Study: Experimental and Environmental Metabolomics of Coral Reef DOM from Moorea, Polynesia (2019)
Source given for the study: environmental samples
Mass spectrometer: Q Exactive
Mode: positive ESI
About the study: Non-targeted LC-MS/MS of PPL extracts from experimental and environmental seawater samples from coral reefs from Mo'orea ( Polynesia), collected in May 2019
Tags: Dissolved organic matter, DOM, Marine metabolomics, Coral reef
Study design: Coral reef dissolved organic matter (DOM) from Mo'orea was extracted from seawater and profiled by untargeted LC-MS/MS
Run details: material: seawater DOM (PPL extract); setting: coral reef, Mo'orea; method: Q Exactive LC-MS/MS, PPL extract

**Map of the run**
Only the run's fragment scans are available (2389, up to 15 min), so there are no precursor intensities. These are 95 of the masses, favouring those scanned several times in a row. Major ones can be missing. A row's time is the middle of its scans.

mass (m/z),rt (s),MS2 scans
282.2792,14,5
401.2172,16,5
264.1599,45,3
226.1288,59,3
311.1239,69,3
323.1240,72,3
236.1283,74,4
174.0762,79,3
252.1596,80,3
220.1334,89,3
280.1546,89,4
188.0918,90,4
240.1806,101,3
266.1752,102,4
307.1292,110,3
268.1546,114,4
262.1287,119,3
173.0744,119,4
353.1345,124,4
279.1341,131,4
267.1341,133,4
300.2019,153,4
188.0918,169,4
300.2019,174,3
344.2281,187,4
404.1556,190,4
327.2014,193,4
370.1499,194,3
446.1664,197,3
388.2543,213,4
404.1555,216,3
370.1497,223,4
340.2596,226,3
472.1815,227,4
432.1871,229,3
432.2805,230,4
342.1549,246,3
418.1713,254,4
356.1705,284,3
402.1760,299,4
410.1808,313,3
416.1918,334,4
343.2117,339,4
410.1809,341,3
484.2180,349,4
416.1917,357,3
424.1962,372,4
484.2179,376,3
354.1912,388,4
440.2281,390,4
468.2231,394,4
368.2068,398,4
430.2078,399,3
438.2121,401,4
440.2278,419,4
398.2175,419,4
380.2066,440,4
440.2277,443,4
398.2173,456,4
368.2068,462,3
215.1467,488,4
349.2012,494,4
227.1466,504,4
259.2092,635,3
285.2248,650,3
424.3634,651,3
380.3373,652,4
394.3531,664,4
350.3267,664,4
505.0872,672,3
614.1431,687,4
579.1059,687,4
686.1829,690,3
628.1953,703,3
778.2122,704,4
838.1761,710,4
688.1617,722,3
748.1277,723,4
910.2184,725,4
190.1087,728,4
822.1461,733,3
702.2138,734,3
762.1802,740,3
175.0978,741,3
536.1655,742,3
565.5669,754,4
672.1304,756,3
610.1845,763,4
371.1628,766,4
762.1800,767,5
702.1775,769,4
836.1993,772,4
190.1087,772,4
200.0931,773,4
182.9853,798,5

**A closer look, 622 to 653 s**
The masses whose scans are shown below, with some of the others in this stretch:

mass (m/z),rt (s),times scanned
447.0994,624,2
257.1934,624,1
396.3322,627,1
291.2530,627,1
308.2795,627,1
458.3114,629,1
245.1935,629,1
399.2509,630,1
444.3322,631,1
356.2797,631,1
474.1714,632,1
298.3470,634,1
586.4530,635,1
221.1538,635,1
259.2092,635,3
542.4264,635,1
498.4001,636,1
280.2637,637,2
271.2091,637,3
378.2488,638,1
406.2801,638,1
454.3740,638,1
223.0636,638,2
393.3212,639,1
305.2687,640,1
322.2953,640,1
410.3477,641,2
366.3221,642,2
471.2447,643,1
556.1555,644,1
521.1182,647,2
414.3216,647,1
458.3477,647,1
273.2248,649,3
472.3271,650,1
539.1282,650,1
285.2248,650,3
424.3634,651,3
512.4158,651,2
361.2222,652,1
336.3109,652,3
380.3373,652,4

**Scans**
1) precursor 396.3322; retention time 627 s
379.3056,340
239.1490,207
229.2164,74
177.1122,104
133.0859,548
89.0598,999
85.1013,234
Tentatively 2-[2-[2-[2-(2-decoxyethoxy)ethoxy]ethoxy]ethoxy]ethanol, CCCCCCCCCCOCCOCCOCCOCCOCCO or a related isomer (C20H42O6, [M+NH4]+). Confidence 0.51.
Assigned peaks:
  85.1013: C6H13+
  89.0598: C4H9O2+
  133.0859: C6H13O3+
  177.1122: C8H17O4+
  239.1490: C10H23O6+ (C10H23N lost)
  379.3056: C20H43O6+ (NH3 lost)

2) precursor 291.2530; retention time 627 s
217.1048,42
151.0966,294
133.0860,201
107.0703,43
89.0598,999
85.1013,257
Tentatively 2-[2-(2-decoxyethoxy)ethoxy]ethanol, CCCCCCCCCCOCCOCCOCCO or a related isomer (C16H34O4, [M+H]+). Confidence 0.55.
Assigned peaks:
  85.1013: C6H13+
  107.0703: C4H11O3+ (C12H24O lost)
  151.0966: C6H15O4+ (C10H20 lost)

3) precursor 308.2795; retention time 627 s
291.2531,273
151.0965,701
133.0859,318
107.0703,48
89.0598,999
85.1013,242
Comes out with scan 2, and the two masses fit one molecule, C16H34O4, as [M+H]+ there and [M+NH4]+ here. Tentatively 2-[2-(2-decoxyethoxy)ethoxy]ethanol, CCCCCCCCCCOCCOCCOCCO or a related isomer (C16H34O4, [M+NH4]+). Confidence 0.56.
Assigned peaks:
  85.1013: C6H13+
  107.0703: C4H11O3+
  151.0965: C6H15O4+ (C10H23N lost)
  291.2531: C16H35O4+ (NH3 lost)

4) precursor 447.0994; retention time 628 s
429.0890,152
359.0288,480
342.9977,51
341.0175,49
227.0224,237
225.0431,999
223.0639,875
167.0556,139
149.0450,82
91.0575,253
Reads as siloxane background ion. Confidence 0.95.

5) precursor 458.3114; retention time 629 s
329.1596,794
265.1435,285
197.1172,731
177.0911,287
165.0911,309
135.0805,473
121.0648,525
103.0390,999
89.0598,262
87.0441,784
Likely formula C24H40O7 ([M+NH4]+, ion C24H44NO7+). Confidence 0.83.
Assigned peaks:
  87.0441: C4H7O2+
  103.0390: C4H7O3+
  121.0648: C8H9O+
  135.0805: C9H11O+
  165.0911: C10H13O2+
  177.0911: C11H13O2+
  197.1172: C11H17O3+
  329.1596: C16H25O7+ (C8H19N lost)
Possible structures for C24H40O7 [M+NH4]+ (probability):
  CC(C)(C)CC(C)(C)c1ccc(OCCOCCOCCOCCOCC(=O)O)cc1 (in silico): 0.12
  CCCCCC(C)(C)c1ccc(OCCOCCOCCOCCOCC(=O)O)cc1: 0.10
  something else: 0.78

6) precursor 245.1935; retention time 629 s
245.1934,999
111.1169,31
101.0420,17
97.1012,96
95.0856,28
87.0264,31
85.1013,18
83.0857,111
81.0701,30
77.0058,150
Likely formula C14H28OS ([M+H]+, ion C14H29OS+). Confidence 0.89.
Assigned peaks:
  77.0058: C2H5OS+ (C12H24 lost)
  81.0701: C6H9+
  83.0857: C6H11+ (C8H18OS lost)
  85.1013: C6H13+ (C8H16OS lost)
  87.0264: C4H7S+ (C10H22O lost)
  95.0856: C7H11+
  97.1012: C7H13+ (C7H16OS lost)
  101.0420: C5H9S+ (C9H20O lost)
  111.1169: C8H15+ (C6H14OS lost)
  245.1934: C14H29OS+ precursor

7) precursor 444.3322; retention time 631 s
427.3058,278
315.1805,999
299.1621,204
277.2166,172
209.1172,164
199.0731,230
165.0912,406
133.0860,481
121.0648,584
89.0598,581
Tentatively CC(C)(C)CC(C)(C)c1ccc(OCCOCCOCCOCCOCCO)cc1 or a related isomer (C24H42O6, [M+NH4]+). Confidence 0.52. Class: Benzene and substituted derivatives.
Assigned peaks:
  121.0648: C8H9O+
  165.0912: C10H13O2+
  209.1172: C12H17O3+
  315.1805: C16H27O6+ (C8H19N lost)
  427.3058: C24H43O6+ (NH3 lost)
Possible structures for C24H42O6 [M+NH4]+ (probability):
  CC(C)(C)CC(C)(C)c1ccc(OCCOCCOCCOCCOCCO)cc1: 0.35
  something else: 0.65

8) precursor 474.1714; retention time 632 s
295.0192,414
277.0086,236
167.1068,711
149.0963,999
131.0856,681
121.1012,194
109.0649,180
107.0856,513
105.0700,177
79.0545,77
Fragments with one fitting formula: 149.0963 C10H13O+, 131.0856 C10H11+, 121.1012 C9H13+, 109.0649 C7H9O+, 107.0856 C8H11+, 105.0700 C8H9+, 79.0545 C6H7+.

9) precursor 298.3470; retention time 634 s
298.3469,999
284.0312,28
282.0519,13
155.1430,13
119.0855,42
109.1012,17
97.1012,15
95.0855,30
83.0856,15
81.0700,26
Composition C20H44N+; not identified further.

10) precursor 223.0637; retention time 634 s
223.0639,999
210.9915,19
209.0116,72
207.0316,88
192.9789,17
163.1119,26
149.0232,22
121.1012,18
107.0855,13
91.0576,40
Fragments with one fitting formula: 107.0855 C8H11+.

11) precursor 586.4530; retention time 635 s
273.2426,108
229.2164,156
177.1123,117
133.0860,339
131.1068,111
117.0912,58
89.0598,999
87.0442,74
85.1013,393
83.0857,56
Tentatively CCCCCCCCCCCOCCOCCOCCOCCOCCOCCOCCOCCOCCO or a related isomer (C29H60O10, [M+NH4]+). Confidence 0.51. Class: Organooxygen compounds.
Assigned peaks:
  83.0857: C6H11+
  85.1013: C6H13+
  87.0442: C4H7O2+
  89.0598: C4H9O2+
  117.0912: C6H13O2+
  131.1068: C7H15O2+
  133.0860: C6H13O3+
  177.1123: C8H17O4+
  229.2164: C14H29O2+
  273.2426: C16H33O3+

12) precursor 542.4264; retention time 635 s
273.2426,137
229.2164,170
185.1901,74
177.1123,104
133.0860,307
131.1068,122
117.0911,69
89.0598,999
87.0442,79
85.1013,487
Tentatively CCCCCCCCCCCOCCOCCOCCOCCOCCOCCOCCOCCO or a related isomer (C27H56O9, [M+NH4]+). Confidence 0.50. Class: Organooxygen compounds.
Assigned peaks:
  85.1013: C6H13+
  87.0442: C4H7O2+
  89.0598: C4H9O2+
  117.0911: C6H13O2+
  131.1068: C7H15O2+
  133.0860: C6H13O3+
  177.1123: C8H17O4+
  185.1901: C12H25O+
  229.2164: C14H29O2+
  273.2426: C16H33O3+

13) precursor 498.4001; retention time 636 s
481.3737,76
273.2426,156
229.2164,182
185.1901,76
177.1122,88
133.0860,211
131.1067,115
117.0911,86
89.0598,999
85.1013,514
Tentatively CCCCCCCCCCCOCCOCCOCCOCCOCCOCCOCCO or a related isomer (C25H52O8, [M+NH4]+). Confidence 0.51.
Assigned peaks:
  85.1013: C6H13+
  89.0598: C4H9O2+
  117.0911: C6H13O2+
  131.1067: C7H15O2+
  133.0860: C6H13O3+
  177.1122: C8H17O4+
  185.1901: C12H25O+
  229.2164: C14H29O2+
  273.2426: C16H33O3+
  481.3737: C25H53O8+ (NH3 lost)

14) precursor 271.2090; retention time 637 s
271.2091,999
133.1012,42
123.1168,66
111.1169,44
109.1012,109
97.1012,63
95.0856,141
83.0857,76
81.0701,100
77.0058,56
Likely formula C16H30OS ([M+H]+, ion C16H31OS+). Confidence 0.88.
Assigned peaks:
  77.0058: C2H5OS+ (C14H26 lost)
  81.0701: C6H9+ (C10H22OS lost)
  83.0857: C6H11+ (C10H20OS lost)
  95.0856: C7H11+ (C9H20OS lost)
  97.1012: C7H13+ (C9H18OS lost)
  109.1012: C8H13+ (C8H18OS lost)
  111.1169: C8H15+ (C8H16OS lost)
  123.1168: C9H15+ (C7H16OS lost)
  133.1012: C10H13+
  271.2091: C16H31OS+ precursor

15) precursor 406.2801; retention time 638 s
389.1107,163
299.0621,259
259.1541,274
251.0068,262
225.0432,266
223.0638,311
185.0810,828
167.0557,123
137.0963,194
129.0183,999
Tentatively CCCCCCOC(=O)C(O)(CC(=O)OCCCC)CC(=O)OCCCC or a related isomer (C20H36O7, [M+NH4]+). Confidence 0.53. Class: Carboxylic acids and derivatives.
Assigned peaks:
  129.0183: C5H5O4+
  137.0963: C9H13O+
  167.0557: C5H11O6+
  185.0810: C9H13O4+
  259.1541: C13H23O5+ (C7H17NO2 lost)
Possible structures for C20H36O7 [M+NH4]+ (probability):
  CCCCCCOC(=O)C(O)(CC(=O)OCCCC)CC(=O)OCCCC: 0.25
  CCCCCCOC(=O)CC(O)(CC(=O)OCCCC)C(=O)OCCCC (in silico): 0.10
  something else: 0.65

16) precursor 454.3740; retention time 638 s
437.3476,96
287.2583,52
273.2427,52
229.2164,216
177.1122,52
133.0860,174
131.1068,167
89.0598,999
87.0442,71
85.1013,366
Tentatively CCCCCCCCCCCOCCOCCOCCOCCOCCOCCO or a related isomer (C23H48O7, [M+NH4]+). Confidence 0.51.
Assigned peaks:
  85.1013: C6H13+
  87.0442: C4H7O2+
  89.0598: C4H9O2+
  131.1068: C7H15O2+
  133.0860: C6H13O3+
  177.1122: C8H17O4+
  229.2164: C14H29O2+
  437.3476: C23H49O7+ (NH3 lost)

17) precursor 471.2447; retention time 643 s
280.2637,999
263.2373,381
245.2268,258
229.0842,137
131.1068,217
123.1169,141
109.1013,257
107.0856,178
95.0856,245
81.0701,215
Fragments with one fitting formula: 131.1068 C7H15O2+, 123.1169 C9H15+, 109.1013 C8H13+, 107.0856 C8H11+, 95.0856 C7H11+, 81.0701 C6H9+. Candidate ion formulas, none certain: C21H35N4O8+, score 0.34.

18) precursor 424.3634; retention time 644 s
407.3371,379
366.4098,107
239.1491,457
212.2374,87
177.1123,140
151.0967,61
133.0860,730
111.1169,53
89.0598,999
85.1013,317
Likely Laureth-5, CCCCCCCCCCCCOCCOCCOCCOCCOCCO or a close isomer (C22H46O6, [M+NH4]+). Confidence 0.81.
Assigned peaks:
  85.1013: C6H13+
  111.1169: C8H15+
  151.0967: C6H15O4+
  212.2374: C14H30N+
  239.1491: C10H23O6+ (C12H27N lost)
  407.3371: C22H47O6+ (NH3 lost)

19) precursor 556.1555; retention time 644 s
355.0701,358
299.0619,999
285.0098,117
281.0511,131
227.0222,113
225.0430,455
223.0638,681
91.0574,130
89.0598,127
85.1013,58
Fragments with one fitting formula: 89.0598 C4H9O2+, 85.1013 C6H13+.

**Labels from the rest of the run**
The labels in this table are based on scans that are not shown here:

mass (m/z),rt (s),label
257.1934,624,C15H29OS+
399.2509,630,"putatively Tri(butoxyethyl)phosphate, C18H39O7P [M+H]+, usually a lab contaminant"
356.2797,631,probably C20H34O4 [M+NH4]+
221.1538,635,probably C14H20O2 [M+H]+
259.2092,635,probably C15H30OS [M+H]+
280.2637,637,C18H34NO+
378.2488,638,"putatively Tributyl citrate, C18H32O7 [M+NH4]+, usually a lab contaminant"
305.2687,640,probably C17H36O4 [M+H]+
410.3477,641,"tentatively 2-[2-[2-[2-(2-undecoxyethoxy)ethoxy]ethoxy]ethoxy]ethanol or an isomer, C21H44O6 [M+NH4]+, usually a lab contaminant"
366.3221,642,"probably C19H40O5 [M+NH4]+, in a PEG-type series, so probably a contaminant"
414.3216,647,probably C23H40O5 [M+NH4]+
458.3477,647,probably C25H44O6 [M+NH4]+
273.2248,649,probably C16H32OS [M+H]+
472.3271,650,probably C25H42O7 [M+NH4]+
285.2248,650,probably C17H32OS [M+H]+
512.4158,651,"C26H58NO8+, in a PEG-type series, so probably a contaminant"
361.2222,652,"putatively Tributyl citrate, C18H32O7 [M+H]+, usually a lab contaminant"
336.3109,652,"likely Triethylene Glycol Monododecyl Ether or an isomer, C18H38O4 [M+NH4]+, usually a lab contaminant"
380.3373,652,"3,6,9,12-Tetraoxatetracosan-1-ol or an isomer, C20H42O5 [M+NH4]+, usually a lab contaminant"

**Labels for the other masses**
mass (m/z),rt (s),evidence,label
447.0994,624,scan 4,probably a siloxane background ion
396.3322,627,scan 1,"tentatively 2-[2-[2-[2-(2-decoxyethoxy)ethoxy]ethoxy]ethoxy]ethanol or an isomer, C20H42O6 [M+NH4]+, usually a lab contaminant"
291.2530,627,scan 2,"tentatively 2-[2-(2-decoxyethoxy)ethoxy]ethanol or an isomer, C16H34O4 [M+H]+, usually a lab contaminant"
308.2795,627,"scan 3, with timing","probably [M+NH4]+ of the molecule that gives 291.2530 (tentatively 2-[2-(2-decoxyethoxy)ethoxy]ethanol or an isomer), usually a lab contaminant"
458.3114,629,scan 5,probably C24H40O7 [M+NH4]+
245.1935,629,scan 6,probably C14H28OS [M+H]+
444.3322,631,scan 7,"tentatively CC(C)(C)CC(C)(C)c1ccc(OCCOCCOCCOCCOCCO)cc1 or an isomer, C24H42O6 [M+NH4]+, usually a lab contaminant"
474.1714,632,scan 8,unassigned
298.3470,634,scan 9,probably C20H44N+
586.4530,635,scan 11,"tentatively CCCCCCCCCCCOCCOCCOCCOCCOCCOCCOCCOCCOCCO or an isomer, C29H60O10 [M+NH4]+, usually a lab contaminant"
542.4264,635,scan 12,"tentatively CCCCCCCCCCCOCCOCCOCCOCCOCCOCCOCCOCCO or an isomer, C27H56O9 [M+NH4]+, usually a lab contaminant"
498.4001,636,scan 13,"tentatively CCCCCCCCCCCOCCOCCOCCOCCOCCOCCOCCO or an isomer, C25H52O8 [M+NH4]+, usually a lab contaminant"
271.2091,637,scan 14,probably C16H30OS [M+H]+
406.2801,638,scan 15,"tentatively CCCCCCOC(=O)C(O)(CC(=O)OCCCC)CC(=O)OCCCC or an isomer, C20H36O7 [M+NH4]+, usually a lab contaminant"
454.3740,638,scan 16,"tentatively CCCCCCCCCCCOCCOCCOCCOCCOCCOCCO or an isomer, C23H48O7 [M+NH4]+, usually a lab contaminant"
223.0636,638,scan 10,unassigned
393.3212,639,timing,"probably [M+H]+ of the molecule that gives 410.3477 (C21H44O6), usually a lab contaminant"
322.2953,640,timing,probably [M+NH4]+ of the molecule that gives 305.2687 (C17H36O4)
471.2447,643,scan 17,unassigned
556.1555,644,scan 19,unassigned
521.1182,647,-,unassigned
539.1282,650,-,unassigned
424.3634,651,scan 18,"likely Laureth-5 or an isomer, C22H46O6 [M+NH4]+, usually a lab contaminant"

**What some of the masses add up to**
- At 627 s, 2 masses probably come from one molecule, tentatively 2-[2-(2-decoxyethoxy)ethoxy]ethanol or an isomer (C16H34O4), usually a lab contaminant: 291.2530 [M+H]+ and 308.2795 [M+NH4]+.
- At 640 s, 2 masses probably come from one molecule, C17H36O4: 305.2687 [M+H]+ and 322.2953 [M+NH4]+.
- At 641 s, 2 masses probably come from one molecule, tentatively 2-[2-[2-[2-(2-undecoxyethoxy)ethoxy]ethoxy]ethoxy]ethanol or an isomer (C21H44O6), usually a lab contaminant: 410.3477 [M+NH4]+ and 393.3212 [M+H]+.